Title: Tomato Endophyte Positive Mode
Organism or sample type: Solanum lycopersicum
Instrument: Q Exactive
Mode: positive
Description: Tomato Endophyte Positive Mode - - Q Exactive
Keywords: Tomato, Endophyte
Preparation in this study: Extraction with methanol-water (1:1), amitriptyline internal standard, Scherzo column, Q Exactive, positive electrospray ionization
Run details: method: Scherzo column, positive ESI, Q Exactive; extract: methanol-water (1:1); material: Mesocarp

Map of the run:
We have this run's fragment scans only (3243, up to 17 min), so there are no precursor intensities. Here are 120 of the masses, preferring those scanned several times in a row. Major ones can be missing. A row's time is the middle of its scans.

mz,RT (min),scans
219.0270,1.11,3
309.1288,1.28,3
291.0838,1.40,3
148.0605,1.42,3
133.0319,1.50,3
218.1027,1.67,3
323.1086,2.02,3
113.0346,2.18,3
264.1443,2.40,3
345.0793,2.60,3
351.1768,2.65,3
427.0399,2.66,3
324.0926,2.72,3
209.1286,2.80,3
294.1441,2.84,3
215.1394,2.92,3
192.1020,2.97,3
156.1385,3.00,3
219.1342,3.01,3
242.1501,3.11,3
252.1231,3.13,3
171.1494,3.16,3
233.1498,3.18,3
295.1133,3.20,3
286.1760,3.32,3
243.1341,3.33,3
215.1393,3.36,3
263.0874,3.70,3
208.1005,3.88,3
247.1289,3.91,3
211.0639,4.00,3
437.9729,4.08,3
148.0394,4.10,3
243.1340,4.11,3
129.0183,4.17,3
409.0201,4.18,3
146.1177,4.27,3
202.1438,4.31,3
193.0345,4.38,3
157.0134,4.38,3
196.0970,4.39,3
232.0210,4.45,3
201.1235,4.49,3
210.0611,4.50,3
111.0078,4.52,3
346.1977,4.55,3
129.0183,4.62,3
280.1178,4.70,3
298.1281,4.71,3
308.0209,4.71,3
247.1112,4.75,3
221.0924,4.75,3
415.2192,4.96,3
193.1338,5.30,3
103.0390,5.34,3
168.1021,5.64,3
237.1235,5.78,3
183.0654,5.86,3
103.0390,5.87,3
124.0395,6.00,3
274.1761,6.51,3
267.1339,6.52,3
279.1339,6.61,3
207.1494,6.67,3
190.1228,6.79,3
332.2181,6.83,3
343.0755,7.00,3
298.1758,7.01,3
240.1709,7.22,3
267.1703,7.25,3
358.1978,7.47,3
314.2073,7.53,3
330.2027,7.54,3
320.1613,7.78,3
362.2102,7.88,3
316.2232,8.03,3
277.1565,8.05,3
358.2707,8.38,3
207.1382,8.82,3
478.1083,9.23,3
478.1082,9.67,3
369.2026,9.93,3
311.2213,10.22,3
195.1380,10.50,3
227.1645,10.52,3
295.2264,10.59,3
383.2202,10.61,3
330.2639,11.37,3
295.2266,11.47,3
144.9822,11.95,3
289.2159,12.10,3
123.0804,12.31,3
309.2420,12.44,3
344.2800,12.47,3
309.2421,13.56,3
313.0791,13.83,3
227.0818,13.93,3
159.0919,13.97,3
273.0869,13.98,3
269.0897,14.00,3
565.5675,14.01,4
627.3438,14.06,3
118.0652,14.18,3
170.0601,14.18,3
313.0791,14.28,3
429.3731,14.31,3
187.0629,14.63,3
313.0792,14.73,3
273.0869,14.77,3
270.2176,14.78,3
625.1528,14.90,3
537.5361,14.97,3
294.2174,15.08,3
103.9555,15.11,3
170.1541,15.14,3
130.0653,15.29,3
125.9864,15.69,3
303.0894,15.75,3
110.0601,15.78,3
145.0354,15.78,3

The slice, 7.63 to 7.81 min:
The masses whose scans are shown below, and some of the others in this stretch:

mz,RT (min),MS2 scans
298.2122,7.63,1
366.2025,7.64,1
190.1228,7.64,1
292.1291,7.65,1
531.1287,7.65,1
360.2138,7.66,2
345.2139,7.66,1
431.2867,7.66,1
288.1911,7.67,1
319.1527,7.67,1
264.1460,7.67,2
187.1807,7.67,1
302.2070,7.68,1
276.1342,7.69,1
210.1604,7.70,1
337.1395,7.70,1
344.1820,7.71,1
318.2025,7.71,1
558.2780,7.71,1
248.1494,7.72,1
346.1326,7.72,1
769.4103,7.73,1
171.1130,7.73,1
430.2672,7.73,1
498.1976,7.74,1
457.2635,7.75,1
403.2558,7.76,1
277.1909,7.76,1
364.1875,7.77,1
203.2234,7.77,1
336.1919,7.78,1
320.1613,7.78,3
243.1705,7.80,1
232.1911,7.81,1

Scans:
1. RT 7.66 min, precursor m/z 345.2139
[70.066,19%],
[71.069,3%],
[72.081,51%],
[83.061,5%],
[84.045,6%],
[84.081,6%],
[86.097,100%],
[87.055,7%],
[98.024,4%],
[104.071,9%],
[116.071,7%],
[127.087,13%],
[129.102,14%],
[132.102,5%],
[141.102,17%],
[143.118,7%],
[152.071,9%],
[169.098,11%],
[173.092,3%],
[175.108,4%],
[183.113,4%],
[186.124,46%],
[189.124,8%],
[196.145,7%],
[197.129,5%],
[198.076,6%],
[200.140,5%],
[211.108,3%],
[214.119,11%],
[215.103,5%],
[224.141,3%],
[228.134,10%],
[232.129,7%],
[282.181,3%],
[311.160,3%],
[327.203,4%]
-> Likely formula C15H28N4O5 ([M+H]+, ion C15H29N4O5+).
Assigned peaks:
  m/z 70.066 C4H8N+
  m/z 72.081 C4H10N+
  m/z 83.061 C4H7N2+
  m/z 84.045 C4H6NO+
  m/z 84.081 C5H10N+
  m/z 86.097 C5H12N+
  m/z 87.055 C3H7N2O+
  m/z 104.071 C4H10NO2+
  m/z 116.071 C5H10NO2+
  m/z 127.087 C6H11N2O+
  m/z 129.102 C6H13N2O+
  m/z 132.102 C6H14NO2+
  m/z 141.102 C7H13N2O+
  m/z 143.118 C7H15N2O+
  m/z 152.071 C8H10NO2+
  m/z 169.098 C8H13N2O2+
  m/z 175.108 C7H15N2O3+
  m/z 183.113 C9H15N2O2+
  m/z 186.124 C8H16N3O2+
  m/z 189.124 C8H17N2O3+
  m/z 196.145 C10H18N3O+
  m/z 197.129 C10H17N2O2+
  m/z 198.076 C9H12NO4+
  m/z 200.140 C9H18N3O2+
  m/z 214.119 C9H16N3O3+
  m/z 215.103 C9H15N2O4+
  m/z 228.134 C10H18N3O3+
  m/z 232.129 C9H18N3O4+
Structure candidates for C15H28N4O5 [M+H]+, most likely first:
  0.16 Asn-Val-Ile, CCC(C)C(NC(=O)C(NC(=O)C(N)CC(N)=O)C(C)C)C(=O)O
  0.06 Asn-Val-Leu, CC(C)CC(NC(=O)C(NC(=O)C(N)CC(N)=O)C(C)C)C(=O)O
  0.78 something else

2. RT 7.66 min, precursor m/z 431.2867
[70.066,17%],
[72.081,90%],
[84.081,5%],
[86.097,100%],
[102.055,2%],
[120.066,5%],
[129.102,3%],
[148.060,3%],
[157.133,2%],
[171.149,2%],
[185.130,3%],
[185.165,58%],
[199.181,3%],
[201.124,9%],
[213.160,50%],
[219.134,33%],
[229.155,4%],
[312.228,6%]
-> Likely formula C20H38N4O6 ([M+H]+, ion C20H39N4O6+). Likely class: Polypeptides.
Assigned peaks:
  m/z 70.066 C4H8N+
  m/z 72.081 C4H10N+
  m/z 84.081 C5H10N+
  m/z 86.097 C5H12N+
  m/z 120.066 C4H10NO3+
  m/z 185.165 C10H21N2O+
  m/z 201.124 C9H17N2O3+
  m/z 213.160 C11H21N2O2+
  m/z 219.134 C9H19N2O4+
  m/z 229.155 C11H21N2O3+
  m/z 312.228 C16H30N3O3+

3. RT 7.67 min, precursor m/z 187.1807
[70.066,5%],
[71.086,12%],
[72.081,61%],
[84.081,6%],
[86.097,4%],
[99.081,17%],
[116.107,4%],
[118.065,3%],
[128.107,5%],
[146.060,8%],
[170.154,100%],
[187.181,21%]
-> Putatively putrescine-C6:0 (C10H22N2O, [M+H]+): CCCCCC(=O)NCCCCN.
Assigned peaks:
  m/z 71.086 C5H11+
  m/z 72.081 C4H10N+
  m/z 99.081 C6H11O+
  m/z 116.107 C6H14NO+
  m/z 128.107 C7H14NO+
  m/z 170.154 C10H20NO+
  m/z 187.181 C10H23N2O+ (precursor)

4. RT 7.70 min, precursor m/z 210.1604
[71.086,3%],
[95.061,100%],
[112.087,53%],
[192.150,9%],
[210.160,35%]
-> Likely formula C11H19N3O ([M+H]+, ion C11H20N3O+). Likely class: Fatty Acyls.
Assigned peaks:
  m/z 95.061 C5H7N2+
  m/z 112.087 C5H10N3+
  m/z 192.150 C11H18N3+
  m/z 210.160 C11H20N3O+ (precursor)

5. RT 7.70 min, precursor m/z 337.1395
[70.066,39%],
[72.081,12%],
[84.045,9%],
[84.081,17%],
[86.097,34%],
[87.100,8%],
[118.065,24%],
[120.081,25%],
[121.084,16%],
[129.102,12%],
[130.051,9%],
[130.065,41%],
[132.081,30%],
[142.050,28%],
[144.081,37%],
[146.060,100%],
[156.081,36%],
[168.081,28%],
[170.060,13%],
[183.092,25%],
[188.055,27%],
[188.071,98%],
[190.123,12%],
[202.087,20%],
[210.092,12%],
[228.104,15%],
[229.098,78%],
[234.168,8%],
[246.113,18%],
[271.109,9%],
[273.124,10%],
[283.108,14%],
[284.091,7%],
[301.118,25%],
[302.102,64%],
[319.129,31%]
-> Likely formula C16H20N2O6 ([M+H]+, ion C16H21N2O6+).
Assigned peaks:
  m/z 70.066 C4H8N+
  m/z 72.081 C4H10N+
  m/z 84.045 C4H6NO+
  m/z 84.081 C5H10N+
  m/z 86.097 C5H12N+
  m/z 118.065 C8H8N+
  m/z 120.081 C8H10N+
  m/z 129.102 C6H13N2O+
  m/z 130.051 C5H8NO3+
  m/z 130.065 C9H8N+
  m/z 132.081 C9H10N+
  m/z 142.050 C6H8NO3+
  m/z 144.081 C10H10N+
  m/z 146.060 C9H8NO+
  m/z 156.081 C11H10N+
  m/z 168.081 C12H10N+
  m/z 170.060 C11H8NO+
  m/z 183.092 C12H11N2+
  m/z 188.055 C7H10NO5+
  m/z 188.071 C11H10NO2+
  m/z 190.123 C12H16NO+
  m/z 202.087 C12H12NO2+
  m/z 210.092 C14H12NO+
  m/z 229.098 C13H13N2O2+
  m/z 246.113 C14H16NO3+
  m/z 271.109 C15H15N2O3+
  m/z 273.124 C15H17N2O3+
  m/z 283.108 C16H15N2O3+
  m/z 284.091 C16H14NO4+
  m/z 301.118 C16H17N2O4+
  m/z 302.102 C16H16NO5+
  m/z 319.129 C16H19N2O5+
Structure candidates for C16H20N2O6 [M+H]+, most likely first:
  0.08 NC(Cc1cn(C2OCC(O)C(O)C2O)c2ccccc12)C(=O)O
  0.08 NC(Cc1c(C2OCC(O)C(O)C2O)[nH]c2ccccc12)C(=O)O
  0.05 NC(Cc1cn(C2OC(CO)C(O)C2O)c2ccccc12)C(=O)O (in silico)
  0.05 O=C(O)C1Cc2c([nH]c3ccccc23)C(C(O)C(O)C(O)CO)N1
  0.74 something else

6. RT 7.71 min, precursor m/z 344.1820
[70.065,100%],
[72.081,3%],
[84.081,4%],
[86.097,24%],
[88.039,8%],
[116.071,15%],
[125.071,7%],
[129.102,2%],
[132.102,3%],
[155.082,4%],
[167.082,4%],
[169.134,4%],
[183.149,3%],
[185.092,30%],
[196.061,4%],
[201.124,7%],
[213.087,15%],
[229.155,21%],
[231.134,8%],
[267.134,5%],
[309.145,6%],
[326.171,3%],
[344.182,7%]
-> Ion formula C15H26N3O6+; adduct and structure open.
Assigned peaks:
  m/z 70.065 C4H8N+
  m/z 86.097 C5H12N+
  m/z 88.039 C3H6NO2+
  m/z 116.071 C5H10NO2+
  m/z 125.071 C6H9N2O+
  m/z 155.082 C7H11N2O2+
  m/z 167.082 C8H11N2O2+
  m/z 185.092 C8H13N2O3+
  m/z 201.124 C9H17N2O3+
  m/z 213.087 C9H13N2O4+
  m/z 229.155 C11H21N2O3+
  m/z 231.134 C10H19N2O4+
  m/z 267.134 C13H19N2O4+
  m/z 309.145 C15H21N2O5+
  m/z 344.182 C15H26N3O6+ (precursor)

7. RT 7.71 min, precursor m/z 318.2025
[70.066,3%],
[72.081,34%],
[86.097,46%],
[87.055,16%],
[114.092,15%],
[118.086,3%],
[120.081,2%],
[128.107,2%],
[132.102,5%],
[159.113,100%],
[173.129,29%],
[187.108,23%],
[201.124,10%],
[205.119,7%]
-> Likely formula C14H27N3O5 ([M+H]+, ion C14H28N3O5+).
Assigned peaks:
  m/z 72.081 C4H10N+
  m/z 86.097 C5H12N+
  m/z 87.055 C3H7N2O+
  m/z 114.092 C6H12NO+
  m/z 132.102 C6H14NO2+
  m/z 159.113 C7H15N2O2+
  m/z 173.129 C8H17N2O2+
  m/z 187.108 C8H15N2O3+
  m/z 201.124 C9H17N2O3+
  m/z 205.119 C8H17N2O4+
Structure candidates for C14H27N3O5 [M+H]+, most likely first:
  0.20 Ser-Val-Ile, CCC(C)C(NC(=O)C(NC(=O)C(N)CO)C(C)C)C(=O)O
  0.15 Ser-Val-Leu, CC(C)CC(NC(=O)C(NC(=O)C(N)CO)C(C)C)C(=O)O
  0.07 Ser-Leu-Val, CC(C)CC(NC(=O)C(N)CO)C(=O)NC(C(=O)O)C(C)C
  0.58 something else

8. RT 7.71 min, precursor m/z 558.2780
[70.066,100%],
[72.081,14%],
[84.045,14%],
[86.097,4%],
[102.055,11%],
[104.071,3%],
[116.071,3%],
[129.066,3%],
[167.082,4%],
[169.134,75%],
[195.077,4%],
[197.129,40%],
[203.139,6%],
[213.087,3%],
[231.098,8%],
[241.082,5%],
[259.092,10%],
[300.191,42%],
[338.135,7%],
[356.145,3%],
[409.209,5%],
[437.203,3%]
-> Likely formula C24H39N5O10 ([M+H]+, ion C24H40N5O10+).
Assigned peaks:
  m/z 70.066 C4H8N+
  m/z 72.081 C4H10N+
  m/z 84.045 C4H6NO+
  m/z 102.055 C4H8NO2+
  m/z 169.134 C9H17N2O+
  m/z 195.077 C9H11N2O3+
  m/z 197.129 C10H17N2O2+
  m/z 203.139 C9H19N2O3+
  m/z 231.098 C9H15N2O5+
  m/z 241.082 C10H13N2O5+
  m/z 259.092 C10H15N2O6+
  m/z 300.191 C14H26N3O4+
  m/z 338.135 C15H20N3O6+

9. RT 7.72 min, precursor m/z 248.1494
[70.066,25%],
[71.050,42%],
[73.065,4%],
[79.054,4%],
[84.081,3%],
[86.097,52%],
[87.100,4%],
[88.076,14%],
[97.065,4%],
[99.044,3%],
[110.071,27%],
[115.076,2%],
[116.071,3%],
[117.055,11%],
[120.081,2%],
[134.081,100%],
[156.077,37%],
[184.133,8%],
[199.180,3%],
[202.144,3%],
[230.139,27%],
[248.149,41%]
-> Likely formula C11H21NO5 ([M+H]+, ion C11H22NO5+).
Assigned peaks:
  m/z 70.066 C4H8N+
  m/z 71.050 C4H7O+
  m/z 86.097 C5H12N+
  m/z 88.076 C4H10NO+
  m/z 97.065 C6H9O+
  m/z 117.055 C5H9O3+
  m/z 134.081 C5H12NO3+
  m/z 184.133 C10H18NO2+
  m/z 230.139 C11H20NO4+
  m/z 248.149 C11H22NO5+ (precursor)

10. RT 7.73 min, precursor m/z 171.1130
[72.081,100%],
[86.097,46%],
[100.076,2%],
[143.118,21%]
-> Ion formula C8H15N2O2+; adduct and structure open. May be an in-source fragment.
Assigned peaks:
  m/z 72.081 C4H10N+
  m/z 86.097 C5H12N+
  m/z 143.118 C7H15N2O+

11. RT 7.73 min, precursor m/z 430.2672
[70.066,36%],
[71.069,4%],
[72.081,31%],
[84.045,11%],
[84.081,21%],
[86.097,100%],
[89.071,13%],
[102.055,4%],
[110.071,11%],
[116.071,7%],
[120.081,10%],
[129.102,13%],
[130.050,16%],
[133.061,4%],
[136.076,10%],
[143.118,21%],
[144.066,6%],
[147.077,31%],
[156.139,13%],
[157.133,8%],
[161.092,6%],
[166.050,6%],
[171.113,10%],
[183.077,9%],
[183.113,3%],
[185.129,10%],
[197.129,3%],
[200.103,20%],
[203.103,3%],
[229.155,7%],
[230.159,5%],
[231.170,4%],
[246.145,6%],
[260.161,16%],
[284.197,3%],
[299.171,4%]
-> Likely formula C19H35N5O6 ([M+H]+, ion C19H36N5O6+).
Assigned peaks:
  m/z 70.066 C4H8N+
  m/z 72.081 C4H10N+
  m/z 84.045 C4H6NO+
  m/z 84.081 C5H10N+
  m/z 86.097 C5H12N+
  m/z 89.071 C3H9N2O+
  m/z 110.071 C5H8N3+
  m/z 116.071 C5H10NO2+
  m/z 120.081 C8H10N+
  m/z 129.102 C6H13N2O+
  m/z 130.050 C5H8NO3+
  m/z 136.076 C8H10NO+
  m/z 143.118 C7H15N2O+
  m/z 144.066 C6H10NO3+
  m/z 147.077 C5H11N2O3+
  m/z 156.139 C9H18NO+
  m/z 157.133 C8H17N2O+
  m/z 161.092 C6H13N2O3+
  m/z 166.050 C8H8NO3+
  m/z 171.113 C8H15N2O2+
  m/z 183.077 C8H11N2O3+
  m/z 185.129 C9H17N2O2+
  m/z 200.103 C8H14N3O3+
  m/z 229.155 C11H21N2O3+
  m/z 246.145 C10H20N3O4+
  m/z 260.161 C11H22N3O4+
  m/z 299.171 C13H23N4O4+

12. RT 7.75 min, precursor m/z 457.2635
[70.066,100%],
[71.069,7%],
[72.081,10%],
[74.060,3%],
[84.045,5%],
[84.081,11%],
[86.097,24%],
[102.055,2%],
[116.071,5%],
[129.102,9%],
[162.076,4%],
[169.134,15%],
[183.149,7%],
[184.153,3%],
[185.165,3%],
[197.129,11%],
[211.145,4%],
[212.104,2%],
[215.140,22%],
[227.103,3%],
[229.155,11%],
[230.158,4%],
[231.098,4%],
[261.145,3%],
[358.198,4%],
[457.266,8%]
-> Likely formula C21H36N4O7 ([M+H]+, ion C21H37N4O7+).
Assigned peaks:
  m/z 70.066 C4H8N+
  m/z 72.081 C4H10N+
  m/z 84.045 C4H6NO+
  m/z 84.081 C5H10N+
  m/z 86.097 C5H12N+
  m/z 116.071 C5H10NO2+
  m/z 129.102 C6H13N2O+
  m/z 169.134 C9H17N2O+
  m/z 183.149 C10H19N2O+
  m/z 197.129 C10H17N2O2+
  m/z 211.145 C11H19N2O2+
  m/z 215.140 C10H19N2O3+
  m/z 229.155 C11H21N2O3+
  m/z 231.098 C9H15N2O5+
  m/z 358.198 C16H28N3O6+
  m/z 457.266 C21H37N4O7+ (precursor)

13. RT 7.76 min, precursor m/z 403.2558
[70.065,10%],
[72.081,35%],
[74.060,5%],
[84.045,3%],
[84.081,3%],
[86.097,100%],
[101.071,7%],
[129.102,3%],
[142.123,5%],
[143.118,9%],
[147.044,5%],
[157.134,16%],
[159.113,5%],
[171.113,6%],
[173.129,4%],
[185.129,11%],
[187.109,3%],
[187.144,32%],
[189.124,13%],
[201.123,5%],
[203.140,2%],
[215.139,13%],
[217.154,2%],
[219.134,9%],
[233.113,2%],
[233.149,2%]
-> Likely formula C18H34N4O6 ([M+H]+, ion C18H35N4O6+).
Assigned peaks:
  m/z 70.065 C4H8N+
  m/z 72.081 C4H10N+
  m/z 74.060 C3H8NO+
  m/z 86.097 C5H12N+
  m/z 101.071 C4H9N2O+
  m/z 142.123 C8H16NO+
  m/z 143.118 C7H15N2O+
  m/z 147.044 C9H7O2+
  m/z 157.134 C8H17N2O+
  m/z 159.113 C7H15N2O2+
  m/z 171.113 C8H15N2O2+
  m/z 173.129 C8H17N2O2+
  m/z 185.129 C9H17N2O2+
  m/z 187.144 C9H19N2O2+
  m/z 189.124 C8H17N2O3+
  m/z 201.123 C9H17N2O3+
  m/z 215.139 C10H19N2O3+
  m/z 219.134 C9H19N2O4+

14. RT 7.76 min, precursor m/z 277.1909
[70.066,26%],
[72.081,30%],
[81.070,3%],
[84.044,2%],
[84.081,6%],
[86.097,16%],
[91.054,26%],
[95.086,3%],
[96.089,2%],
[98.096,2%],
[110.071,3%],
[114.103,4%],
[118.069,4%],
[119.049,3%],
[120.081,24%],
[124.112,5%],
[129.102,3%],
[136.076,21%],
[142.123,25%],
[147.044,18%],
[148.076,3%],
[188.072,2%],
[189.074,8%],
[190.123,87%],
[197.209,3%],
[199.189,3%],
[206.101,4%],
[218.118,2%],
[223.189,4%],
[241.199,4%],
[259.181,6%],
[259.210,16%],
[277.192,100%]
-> Likely formula C16H24N2O2 ([M+H]+, ion C16H25N2O2+).
Assigned peaks:
  m/z 70.066 C4H8N+
  m/z 72.081 C4H10N+
  m/z 84.081 C5H10N+
  m/z 86.097 C5H12N+
  m/z 91.054 C7H7+
  m/z 120.081 C8H10N+
  m/z 124.112 C8H14N+
  m/z 136.076 C8H10NO+
  m/z 142.123 C8H16NO+
  m/z 147.044 C9H7O2+
  m/z 190.123 C12H16NO+
  m/z 259.181 C16H23N2O+
  m/z 277.192 C16H25N2O2+ (precursor)

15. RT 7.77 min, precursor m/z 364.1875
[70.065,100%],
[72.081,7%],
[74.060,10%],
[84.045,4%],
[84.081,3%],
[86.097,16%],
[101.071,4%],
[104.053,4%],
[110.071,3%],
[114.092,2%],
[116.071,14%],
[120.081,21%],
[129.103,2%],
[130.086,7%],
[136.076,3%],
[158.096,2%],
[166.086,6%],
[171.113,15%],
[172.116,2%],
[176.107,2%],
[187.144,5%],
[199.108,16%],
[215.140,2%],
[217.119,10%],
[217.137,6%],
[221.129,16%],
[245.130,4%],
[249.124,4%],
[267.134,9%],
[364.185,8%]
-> [M+H]+ of C18H25N3O5; a weak lead is Pro-Thr-Phe, CC(O)C(NC(=O)C1CCCN1)C(=O)NC(Cc1ccccc1)C(=O)O or something close to it.
Assigned peaks:
  m/z 70.065 C4H8N+
  m/z 72.081 C4H10N+
  m/z 74.060 C3H8NO+
  m/z 86.097 C5H12N+
  m/z 116.071 C5H10NO2+
  m/z 120.081 C8H10N+
  m/z 130.086 C6H12NO2+
  m/z 166.086 C9H12NO2+
  m/z 171.113 C8H15N2O2+
  m/z 187.144 C9H19N2O2+
  m/z 199.108 C9H15N2O3+
  m/z 217.119 C9H17N2O4+
  m/z 221.129 C12H17N2O2+
  m/z 267.134 C13H19N2O4+
  m/z 364.185 C18H26N3O5+ (precursor)

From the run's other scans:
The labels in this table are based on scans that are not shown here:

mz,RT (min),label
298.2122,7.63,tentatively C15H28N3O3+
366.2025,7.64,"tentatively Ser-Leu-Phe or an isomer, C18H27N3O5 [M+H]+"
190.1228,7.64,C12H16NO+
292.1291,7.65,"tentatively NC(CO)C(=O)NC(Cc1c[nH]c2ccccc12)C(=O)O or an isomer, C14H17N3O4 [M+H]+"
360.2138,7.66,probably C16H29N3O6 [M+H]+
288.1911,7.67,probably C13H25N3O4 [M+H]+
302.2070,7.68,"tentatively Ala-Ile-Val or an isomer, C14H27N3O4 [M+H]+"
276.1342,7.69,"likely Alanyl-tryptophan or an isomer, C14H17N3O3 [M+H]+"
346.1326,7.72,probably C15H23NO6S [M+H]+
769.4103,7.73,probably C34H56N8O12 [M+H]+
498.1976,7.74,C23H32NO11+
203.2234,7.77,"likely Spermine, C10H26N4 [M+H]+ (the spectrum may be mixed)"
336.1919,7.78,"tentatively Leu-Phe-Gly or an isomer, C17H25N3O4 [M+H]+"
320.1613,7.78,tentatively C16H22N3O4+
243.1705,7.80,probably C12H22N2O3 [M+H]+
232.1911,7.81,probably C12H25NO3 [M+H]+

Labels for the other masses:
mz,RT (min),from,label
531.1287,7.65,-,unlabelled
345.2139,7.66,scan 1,probably C15H28N4O5 [M+H]+
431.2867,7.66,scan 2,probably C20H38N4O6 [M+H]+
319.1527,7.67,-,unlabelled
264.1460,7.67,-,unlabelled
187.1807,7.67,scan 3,"putatively putrescine-C6:0, C10H22N2O [M+H]+"
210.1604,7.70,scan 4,probably C11H19N3O [M+H]+
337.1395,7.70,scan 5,probably C16H20N2O6 [M+H]+
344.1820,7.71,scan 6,C15H26N3O6+
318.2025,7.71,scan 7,probably C14H27N3O5 [M+H]+
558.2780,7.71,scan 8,probably C24H39N5O10 [M+H]+
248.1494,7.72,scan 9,probably C11H21NO5 [M+H]+
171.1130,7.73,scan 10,C8H15N2O2+
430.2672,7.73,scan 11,probably C19H35N5O6 [M+H]+
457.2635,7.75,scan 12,probably C21H36N4O7 [M+H]+
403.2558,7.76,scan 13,probably C18H34N4O6 [M+H]+
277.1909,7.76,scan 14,probably C16H24N2O2 [M+H]+
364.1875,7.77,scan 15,"tentatively Pro-Thr-Phe or an isomer, C18H25N3O5 [M+H]+"